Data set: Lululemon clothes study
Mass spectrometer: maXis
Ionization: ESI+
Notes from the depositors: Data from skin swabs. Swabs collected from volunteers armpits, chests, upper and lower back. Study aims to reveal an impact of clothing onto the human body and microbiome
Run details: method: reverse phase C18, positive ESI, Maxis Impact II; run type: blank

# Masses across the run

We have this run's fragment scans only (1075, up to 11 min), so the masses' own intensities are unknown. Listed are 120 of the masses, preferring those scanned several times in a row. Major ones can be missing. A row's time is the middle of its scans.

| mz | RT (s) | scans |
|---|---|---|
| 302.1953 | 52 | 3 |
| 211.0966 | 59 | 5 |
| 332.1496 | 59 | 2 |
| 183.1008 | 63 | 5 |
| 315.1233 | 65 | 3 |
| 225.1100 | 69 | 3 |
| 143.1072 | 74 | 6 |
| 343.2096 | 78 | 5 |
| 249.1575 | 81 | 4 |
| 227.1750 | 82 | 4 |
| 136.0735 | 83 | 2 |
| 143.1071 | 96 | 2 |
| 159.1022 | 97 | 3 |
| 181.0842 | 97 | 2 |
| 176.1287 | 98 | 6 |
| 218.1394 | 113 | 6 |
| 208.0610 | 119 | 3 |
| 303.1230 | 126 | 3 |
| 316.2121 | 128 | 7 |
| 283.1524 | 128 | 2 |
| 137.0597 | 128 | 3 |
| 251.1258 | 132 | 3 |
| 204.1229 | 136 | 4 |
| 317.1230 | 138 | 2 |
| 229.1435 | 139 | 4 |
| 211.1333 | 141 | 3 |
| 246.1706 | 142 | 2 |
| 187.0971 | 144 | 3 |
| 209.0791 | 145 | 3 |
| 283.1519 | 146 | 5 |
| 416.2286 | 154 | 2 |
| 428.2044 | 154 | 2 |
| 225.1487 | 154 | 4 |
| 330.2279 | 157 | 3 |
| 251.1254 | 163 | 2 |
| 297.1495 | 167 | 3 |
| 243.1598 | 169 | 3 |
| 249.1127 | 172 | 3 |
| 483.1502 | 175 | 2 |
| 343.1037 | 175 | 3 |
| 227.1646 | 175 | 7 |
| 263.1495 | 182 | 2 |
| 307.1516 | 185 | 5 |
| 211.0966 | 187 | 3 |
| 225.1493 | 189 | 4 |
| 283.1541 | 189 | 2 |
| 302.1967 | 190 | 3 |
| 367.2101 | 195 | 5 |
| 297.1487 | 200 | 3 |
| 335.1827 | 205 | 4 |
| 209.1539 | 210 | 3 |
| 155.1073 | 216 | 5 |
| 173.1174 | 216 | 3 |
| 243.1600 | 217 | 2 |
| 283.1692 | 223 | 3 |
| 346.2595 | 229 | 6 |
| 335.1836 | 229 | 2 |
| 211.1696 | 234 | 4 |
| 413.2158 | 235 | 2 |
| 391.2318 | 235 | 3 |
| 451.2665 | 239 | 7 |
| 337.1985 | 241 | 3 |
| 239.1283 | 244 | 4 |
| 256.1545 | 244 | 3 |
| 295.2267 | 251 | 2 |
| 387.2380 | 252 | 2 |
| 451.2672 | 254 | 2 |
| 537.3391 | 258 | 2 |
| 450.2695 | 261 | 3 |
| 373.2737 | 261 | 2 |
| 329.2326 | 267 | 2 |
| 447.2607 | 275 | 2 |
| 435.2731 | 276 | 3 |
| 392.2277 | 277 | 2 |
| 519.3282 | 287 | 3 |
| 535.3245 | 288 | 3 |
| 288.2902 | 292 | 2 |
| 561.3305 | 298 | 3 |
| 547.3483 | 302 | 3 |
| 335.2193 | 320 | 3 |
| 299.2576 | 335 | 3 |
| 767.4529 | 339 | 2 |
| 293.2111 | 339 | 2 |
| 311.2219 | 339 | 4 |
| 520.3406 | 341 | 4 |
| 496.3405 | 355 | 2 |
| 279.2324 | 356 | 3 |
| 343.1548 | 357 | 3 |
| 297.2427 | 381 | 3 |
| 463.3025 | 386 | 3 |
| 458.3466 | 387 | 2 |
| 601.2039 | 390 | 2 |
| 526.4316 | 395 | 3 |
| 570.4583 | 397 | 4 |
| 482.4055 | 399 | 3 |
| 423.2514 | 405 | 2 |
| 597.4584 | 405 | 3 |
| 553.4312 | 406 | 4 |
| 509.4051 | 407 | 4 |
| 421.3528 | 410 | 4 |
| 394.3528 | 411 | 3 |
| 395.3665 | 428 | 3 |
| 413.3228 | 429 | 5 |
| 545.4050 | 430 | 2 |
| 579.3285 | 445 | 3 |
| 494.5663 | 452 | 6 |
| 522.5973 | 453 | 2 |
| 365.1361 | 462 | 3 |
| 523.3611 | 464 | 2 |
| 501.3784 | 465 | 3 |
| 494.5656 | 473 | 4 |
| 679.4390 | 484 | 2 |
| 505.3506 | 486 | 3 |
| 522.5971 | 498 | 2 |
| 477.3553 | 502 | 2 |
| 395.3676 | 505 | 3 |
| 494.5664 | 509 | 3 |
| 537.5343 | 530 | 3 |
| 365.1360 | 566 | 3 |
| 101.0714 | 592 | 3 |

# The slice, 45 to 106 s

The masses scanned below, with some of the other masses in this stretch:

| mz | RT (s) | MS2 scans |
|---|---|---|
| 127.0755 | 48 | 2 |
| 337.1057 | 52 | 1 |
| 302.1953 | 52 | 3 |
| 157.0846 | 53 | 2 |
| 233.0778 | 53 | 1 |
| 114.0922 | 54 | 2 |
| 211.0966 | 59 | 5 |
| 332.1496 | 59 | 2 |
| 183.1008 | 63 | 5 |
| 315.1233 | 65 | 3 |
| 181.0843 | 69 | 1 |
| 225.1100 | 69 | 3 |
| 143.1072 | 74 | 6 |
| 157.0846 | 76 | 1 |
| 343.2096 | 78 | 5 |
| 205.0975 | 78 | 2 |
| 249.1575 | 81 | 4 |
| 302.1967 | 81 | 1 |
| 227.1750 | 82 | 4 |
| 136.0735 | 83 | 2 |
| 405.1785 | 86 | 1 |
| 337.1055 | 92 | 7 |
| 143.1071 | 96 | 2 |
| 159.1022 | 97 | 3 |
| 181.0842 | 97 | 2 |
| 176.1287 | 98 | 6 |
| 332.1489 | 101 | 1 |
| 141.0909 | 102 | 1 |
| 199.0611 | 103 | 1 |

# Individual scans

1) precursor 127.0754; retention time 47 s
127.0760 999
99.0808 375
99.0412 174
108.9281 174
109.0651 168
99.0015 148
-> Precursor loses H2O to 109.0651, CO to 99.0808. Fragments: 109.0651 C7H9O+, 99.0808 C6H11O+. C7H11O2+; most likely C7H10O2 as [M+H]+. No structure assigned.
Ranked candidates for C7H10O2 [M+H]+: CC1CC(C)C(=O)C1=O, p=0.25; 2-prop-1-en-2-ylbutanedial, C=C(C)C(C=O)CC=O, p=0.07; 3,4-Dimethyl-1,2-cyclopentanedione, CC1CC(=O)C(=O)C1C, p=0.05; other, p=0.63

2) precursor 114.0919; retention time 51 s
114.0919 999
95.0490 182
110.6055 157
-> Composition C6H12NO+; not identified further. This scan alone may not settle the call.

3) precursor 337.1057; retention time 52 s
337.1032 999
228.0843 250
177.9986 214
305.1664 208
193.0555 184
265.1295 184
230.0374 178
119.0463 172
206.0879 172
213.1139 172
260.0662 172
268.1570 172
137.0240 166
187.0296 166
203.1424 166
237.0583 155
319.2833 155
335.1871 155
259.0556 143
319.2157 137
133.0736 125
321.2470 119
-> Composition C18H18NaO5+; not identified further. This ion alone may not settle the call. Some main peaks are unassigned, so the spectrum may be mixed.

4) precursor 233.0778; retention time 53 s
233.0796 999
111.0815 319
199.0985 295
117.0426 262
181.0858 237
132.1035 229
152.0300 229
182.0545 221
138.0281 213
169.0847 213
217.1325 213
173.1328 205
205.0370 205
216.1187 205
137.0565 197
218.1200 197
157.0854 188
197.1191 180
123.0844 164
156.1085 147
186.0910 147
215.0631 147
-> Tentative composition C11H14NaO4+. This ion alone may not settle the call.

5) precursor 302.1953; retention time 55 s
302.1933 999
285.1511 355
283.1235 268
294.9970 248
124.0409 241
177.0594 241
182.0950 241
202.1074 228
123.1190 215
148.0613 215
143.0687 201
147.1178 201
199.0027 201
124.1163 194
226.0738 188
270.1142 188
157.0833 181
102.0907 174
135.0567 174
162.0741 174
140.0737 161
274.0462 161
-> Unassigned.

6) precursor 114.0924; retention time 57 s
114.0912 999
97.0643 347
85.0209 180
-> Composition C6H12NO+; not identified further. This scan alone may not settle the call.

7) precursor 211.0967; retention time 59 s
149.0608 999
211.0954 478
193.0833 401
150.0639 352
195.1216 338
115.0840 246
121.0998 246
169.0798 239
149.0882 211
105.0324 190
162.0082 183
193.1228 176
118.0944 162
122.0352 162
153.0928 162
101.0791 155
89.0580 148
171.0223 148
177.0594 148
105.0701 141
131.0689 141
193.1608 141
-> Fragment formulas: 149.0608 C9H9O2+, 121.0998 C9H13+. Tentative composition C11H15O4+.

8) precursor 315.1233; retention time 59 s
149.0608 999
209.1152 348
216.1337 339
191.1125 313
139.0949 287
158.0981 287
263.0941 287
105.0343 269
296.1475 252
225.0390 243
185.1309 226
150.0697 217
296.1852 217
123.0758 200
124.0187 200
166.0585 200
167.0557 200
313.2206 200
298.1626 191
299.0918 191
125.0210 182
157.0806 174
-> Assigned ions: 299.0918 C17H15O5+, 263.0941 C14H15O5+, 185.1309 C14H17+, 149.0608 C9H9O2+, 105.0343 C7H5O+. Tentatively Diethylene glycol dibenzoate, O=C(OCCOCCOC(=O)c1ccccc1)c1ccccc1 (C18H18O5, [M+H]+). Some main peaks are unassigned, so the spectrum may be mixed.

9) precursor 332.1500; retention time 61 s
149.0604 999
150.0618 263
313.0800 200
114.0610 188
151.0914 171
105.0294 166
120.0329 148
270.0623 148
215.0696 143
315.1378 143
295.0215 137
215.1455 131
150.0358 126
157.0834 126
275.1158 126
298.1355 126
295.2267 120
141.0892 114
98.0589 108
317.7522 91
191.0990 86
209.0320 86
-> Composition C18H22NO5+; not identified further. This scan alone may not settle the call. Some main peaks are unassigned, so the spectrum may be mixed.

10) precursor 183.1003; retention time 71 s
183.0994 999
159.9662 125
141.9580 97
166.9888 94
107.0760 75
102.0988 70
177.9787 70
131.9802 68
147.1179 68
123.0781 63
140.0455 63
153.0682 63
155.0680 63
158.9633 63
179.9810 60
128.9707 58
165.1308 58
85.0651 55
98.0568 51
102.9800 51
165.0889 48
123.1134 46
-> Precursor loses H2O to 165.0889, C2H4 to 155.0680, C2H4O2 to 123.0781. Tentative composition C10H15O3+. This scan alone may not settle the call.

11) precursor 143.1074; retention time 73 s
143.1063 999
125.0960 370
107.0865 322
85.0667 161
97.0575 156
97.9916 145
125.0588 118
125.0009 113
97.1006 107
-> Assigned product ions: 125.0960 C8H13O+, 107.0865 C8H11+, 97.1006 C7H13+, 85.0667 C5H9O+. C8H15O2+; most likely C8H14O2 as [M+H]+. No structure assigned.
Ranked candidates for C8H14O2 [M+H]+: gamma-Octanolactone, CCCCC1CCC(=O)O1, p=0.08; octane-2,7-dione, CC(=O)CCCCC(C)=O, p=0.04; 2,2,5,5-tetramethyloxolan-3-one, CC1(C)CC(=O)C(C)(C)O1, p=0.04; 9-oxabicyclo[3.3.1]nonan-2-ol, OC1CCC2CCCC1O2, p=0.03; other, p=0.81

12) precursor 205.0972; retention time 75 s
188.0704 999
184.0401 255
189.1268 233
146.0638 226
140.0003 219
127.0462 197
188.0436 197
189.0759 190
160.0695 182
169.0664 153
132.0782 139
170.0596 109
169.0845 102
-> Precursor loses NH3 to 188.0704, H2O + NH3 to 170.0596. Fragment formulas: 188.0704 C11H10NO2+, 170.0596 C11H8NO+. C11H13N2O2+; most likely C11H12N2O2 as [M+H]+. No structure assigned. Some main peaks are unassigned, so the spectrum may be mixed.

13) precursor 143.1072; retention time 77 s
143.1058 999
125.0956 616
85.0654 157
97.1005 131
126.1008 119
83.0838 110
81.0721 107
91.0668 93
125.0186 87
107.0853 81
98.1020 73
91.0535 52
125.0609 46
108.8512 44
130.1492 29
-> Fragments: 125.0956 C8H13O+, 97.1005 C7H13+, 85.0654 C5H9O+, 83.0838 C6H11+. C8H15O2+; most likely C8H14O2 as [M+H]+. No structure assigned.
Ranked candidates for C8H14O2 [M+H]+: gamma-Octanolactone, CCCCC1CCC(=O)O1, p=0.09; 3,6-Octanedione, CCC(=O)CCC(=O)CC, p=0.04; 6-methylheptane-2,5-dione, CC(=O)CCC(=O)C(C)C, p=0.04; 3-methylheptane-2,6-dione, CC(=O)CCC(C)C(C)=O, p=0.03; 2,5-Octanedione, CCCC(=O)CCC(C)=O, p=0.03; other, p=0.77

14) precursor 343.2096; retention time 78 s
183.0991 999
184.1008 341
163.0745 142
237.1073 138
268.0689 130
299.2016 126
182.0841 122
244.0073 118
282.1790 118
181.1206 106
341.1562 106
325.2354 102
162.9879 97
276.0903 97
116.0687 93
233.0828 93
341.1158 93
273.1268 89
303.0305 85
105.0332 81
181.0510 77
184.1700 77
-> Composition C16H32NaO6+; not identified further. This scan alone may not settle the call.

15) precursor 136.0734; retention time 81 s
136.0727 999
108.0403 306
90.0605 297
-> C6H11NNaO+; most likely C6H11NO as [M+Na]+. No structure assigned. This scan alone may not settle the call.
Ranked candidates for C6H11NO [M+Na]+: N-isopropylacrylamide, C=CC(=O)NC(C)C, p=0.35; other, p=0.65

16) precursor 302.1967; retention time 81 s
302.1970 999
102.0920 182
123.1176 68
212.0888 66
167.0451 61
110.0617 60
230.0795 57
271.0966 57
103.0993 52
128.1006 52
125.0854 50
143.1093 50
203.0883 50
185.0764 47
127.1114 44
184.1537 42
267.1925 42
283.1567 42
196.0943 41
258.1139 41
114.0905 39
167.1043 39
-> Composition C15H28NO5+; not identified further. This scan alone may not settle the call.

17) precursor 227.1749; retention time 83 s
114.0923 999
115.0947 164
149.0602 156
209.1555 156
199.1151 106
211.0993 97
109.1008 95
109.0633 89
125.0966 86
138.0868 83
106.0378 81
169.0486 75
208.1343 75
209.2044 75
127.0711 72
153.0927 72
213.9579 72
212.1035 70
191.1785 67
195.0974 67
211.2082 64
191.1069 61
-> Comes out with scan 15, and together they fit one molecule, C6H11NO, as [M+Na]+ there and [2M+H]+ here. So this ion is probably C12H23N2O2+.

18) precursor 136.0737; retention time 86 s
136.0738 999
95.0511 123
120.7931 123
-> Tentative composition C6H11NNaO+. This scan alone may not settle the call.

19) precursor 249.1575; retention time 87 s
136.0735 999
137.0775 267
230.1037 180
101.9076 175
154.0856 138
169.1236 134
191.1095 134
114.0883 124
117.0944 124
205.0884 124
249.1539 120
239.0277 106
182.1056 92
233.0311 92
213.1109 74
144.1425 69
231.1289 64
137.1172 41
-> Appears at about the same time as scan 15, and together they fit one molecule, C6H11NO, as [M+Na]+ there and [2M+Na]+ here. So this ion is probably C12H22N2NaO2+.

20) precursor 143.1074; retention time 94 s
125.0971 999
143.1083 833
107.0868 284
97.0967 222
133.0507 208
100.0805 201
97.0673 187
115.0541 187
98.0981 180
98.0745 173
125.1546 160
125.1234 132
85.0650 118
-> Precursor loses H2O to 125.0971, 2 H2O to 107.0868. Peaks explained: 125.0971 C8H13O+, 107.0868 C8H11+, 85.0650 C5H9O+. C8H15O2+; most likely C8H14O2 as [M+H]+. No structure assigned.
Ranked candidates for C8H14O2 [M+H]+: CCCC1CCCC(=O)O1, p=0.29; 3,4-diethyloxolan-2-one, CCC1COC(=O)C1CC, p=0.07; 6,7-dimethyloxepan-2-one, CC1CCCC(=O)OC1C, p=0.05; 4-butyl-2-methylidene-1,3-dioxolane, C=C1OCC(CCCC)O1, p=0.05; other, p=0.54

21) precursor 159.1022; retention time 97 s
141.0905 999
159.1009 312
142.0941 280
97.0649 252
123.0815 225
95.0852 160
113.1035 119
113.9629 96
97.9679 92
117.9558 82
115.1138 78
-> Peaks explained: 141.0905 C8H13O2+, 123.0815 C8H11O+, 97.0649 C6H9O+, 95.0852 C7H11+. Composition C8H15O3+; not identified further.

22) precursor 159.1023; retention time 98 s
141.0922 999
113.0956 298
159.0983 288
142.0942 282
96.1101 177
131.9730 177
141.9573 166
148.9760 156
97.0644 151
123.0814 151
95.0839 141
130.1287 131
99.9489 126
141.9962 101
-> Precursor loses H2O to 141.0922, 2 H2O to 123.0814. Assigned product ions: 141.0922 C8H13O2+, 113.0956 C7H13O+, 97.0644 C6H9O+. C8H15O3+; most likely C8H14O3 as [M+H]+. No structure assigned.

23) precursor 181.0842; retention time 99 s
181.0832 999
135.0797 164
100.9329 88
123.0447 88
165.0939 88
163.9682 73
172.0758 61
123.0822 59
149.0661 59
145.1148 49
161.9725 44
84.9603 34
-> Elutes with scan 22, and the two masses fit one molecule, C8H14O3, as [M+H]+ there and [M+Na]+ here. The ion is then C8H14NaO3+.

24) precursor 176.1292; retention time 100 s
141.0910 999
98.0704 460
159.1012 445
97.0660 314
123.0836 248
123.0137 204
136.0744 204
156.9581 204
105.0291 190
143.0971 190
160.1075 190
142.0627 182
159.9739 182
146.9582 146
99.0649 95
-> Elutes with scan 22, and the two masses fit one molecule, C8H14O3, as [M+H]+ there and [M+NH4]+ here. So this ion is probably C8H18NO3+.

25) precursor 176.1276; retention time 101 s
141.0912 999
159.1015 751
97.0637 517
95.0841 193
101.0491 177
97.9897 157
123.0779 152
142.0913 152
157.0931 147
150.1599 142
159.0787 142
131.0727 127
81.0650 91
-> Elutes with scan 22, and the two masses fit one molecule, C8H14O3, as [M+H]+ there and [M+NH4]+ here. So this ion is probably C8H18NO3+.

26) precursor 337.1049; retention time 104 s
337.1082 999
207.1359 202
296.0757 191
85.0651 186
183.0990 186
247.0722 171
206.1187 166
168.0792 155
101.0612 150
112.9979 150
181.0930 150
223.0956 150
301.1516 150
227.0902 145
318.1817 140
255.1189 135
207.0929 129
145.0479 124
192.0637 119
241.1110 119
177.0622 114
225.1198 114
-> Tentative composition C18H18NaO5+. This ion alone may not settle the call.

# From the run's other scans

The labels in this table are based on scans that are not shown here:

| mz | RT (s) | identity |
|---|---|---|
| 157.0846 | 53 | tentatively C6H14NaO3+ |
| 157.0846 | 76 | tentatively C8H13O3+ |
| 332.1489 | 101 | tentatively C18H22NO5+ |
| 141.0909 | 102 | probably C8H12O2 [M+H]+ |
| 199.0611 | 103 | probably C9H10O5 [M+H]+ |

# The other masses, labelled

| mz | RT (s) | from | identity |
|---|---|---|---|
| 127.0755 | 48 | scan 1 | probably C7H10O2 [M+H]+ |
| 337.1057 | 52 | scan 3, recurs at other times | probably C18H18NaO5+ (the spectrum may be mixed) (perhaps background, or a peak's tail) |
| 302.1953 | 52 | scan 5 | unknown |
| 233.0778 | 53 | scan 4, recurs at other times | tentatively C11H14NaO4+ (perhaps background, or a peak's tail) |
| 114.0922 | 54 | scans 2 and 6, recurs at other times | probably C6H12NO+ (perhaps background, or a peak's tail) |
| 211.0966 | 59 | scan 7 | tentatively C11H15O4+ |
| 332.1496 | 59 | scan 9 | probably C18H22NO5+ (the spectrum may be mixed) |
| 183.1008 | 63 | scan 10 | tentatively C10H15O3+ |
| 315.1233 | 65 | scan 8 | tentatively Diethylene glycol dibenzoate, C18H18O5 [M+H]+ (the spectrum may be mixed), usually a lab contaminant |
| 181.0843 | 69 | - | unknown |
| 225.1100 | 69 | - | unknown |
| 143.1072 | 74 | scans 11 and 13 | probably C8H14O2 [M+H]+ |
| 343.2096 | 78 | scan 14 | probably C16H32NaO6+ |
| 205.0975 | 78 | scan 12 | probably C11H12N2O2 [M+H]+ (the spectrum may be mixed) |
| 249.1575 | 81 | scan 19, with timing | probably [2M+Na]+ of the molecule that gives 136.0735 (C6H11NO) |
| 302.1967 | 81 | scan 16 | probably C15H28NO5+ |
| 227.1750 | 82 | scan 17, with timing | probably [2M+H]+ of the molecule that gives 136.0735 (C6H11NO) |
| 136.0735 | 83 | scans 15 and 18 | probably C6H11NO [M+Na]+ |
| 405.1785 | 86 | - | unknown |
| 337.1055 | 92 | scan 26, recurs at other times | tentatively C18H18NaO5+ (perhaps background, or a peak's tail) |
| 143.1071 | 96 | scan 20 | probably C8H14O2 [M+H]+ |
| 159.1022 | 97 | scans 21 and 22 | probably C8H14O3 [M+H]+ |
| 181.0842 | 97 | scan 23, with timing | probably [M+Na]+ of the molecule that gives 159.1022 (C8H14O3) |
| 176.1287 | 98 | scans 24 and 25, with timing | probably [M+NH4]+ of the molecule that gives 159.1022 (C8H14O3) |

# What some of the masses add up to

- At 83 s, 3 masses probably come from one molecule, C6H11NO: 136.0735 [M+Na]+, 227.1750 [2M+H]+ and 249.1575 [2M+Na]+.
- At 97 s, 3 masses probably come from one molecule, C8H14O3: 159.1022 [M+H]+, 181.0842 [M+Na]+ and 176.1287 [M+NH4]+.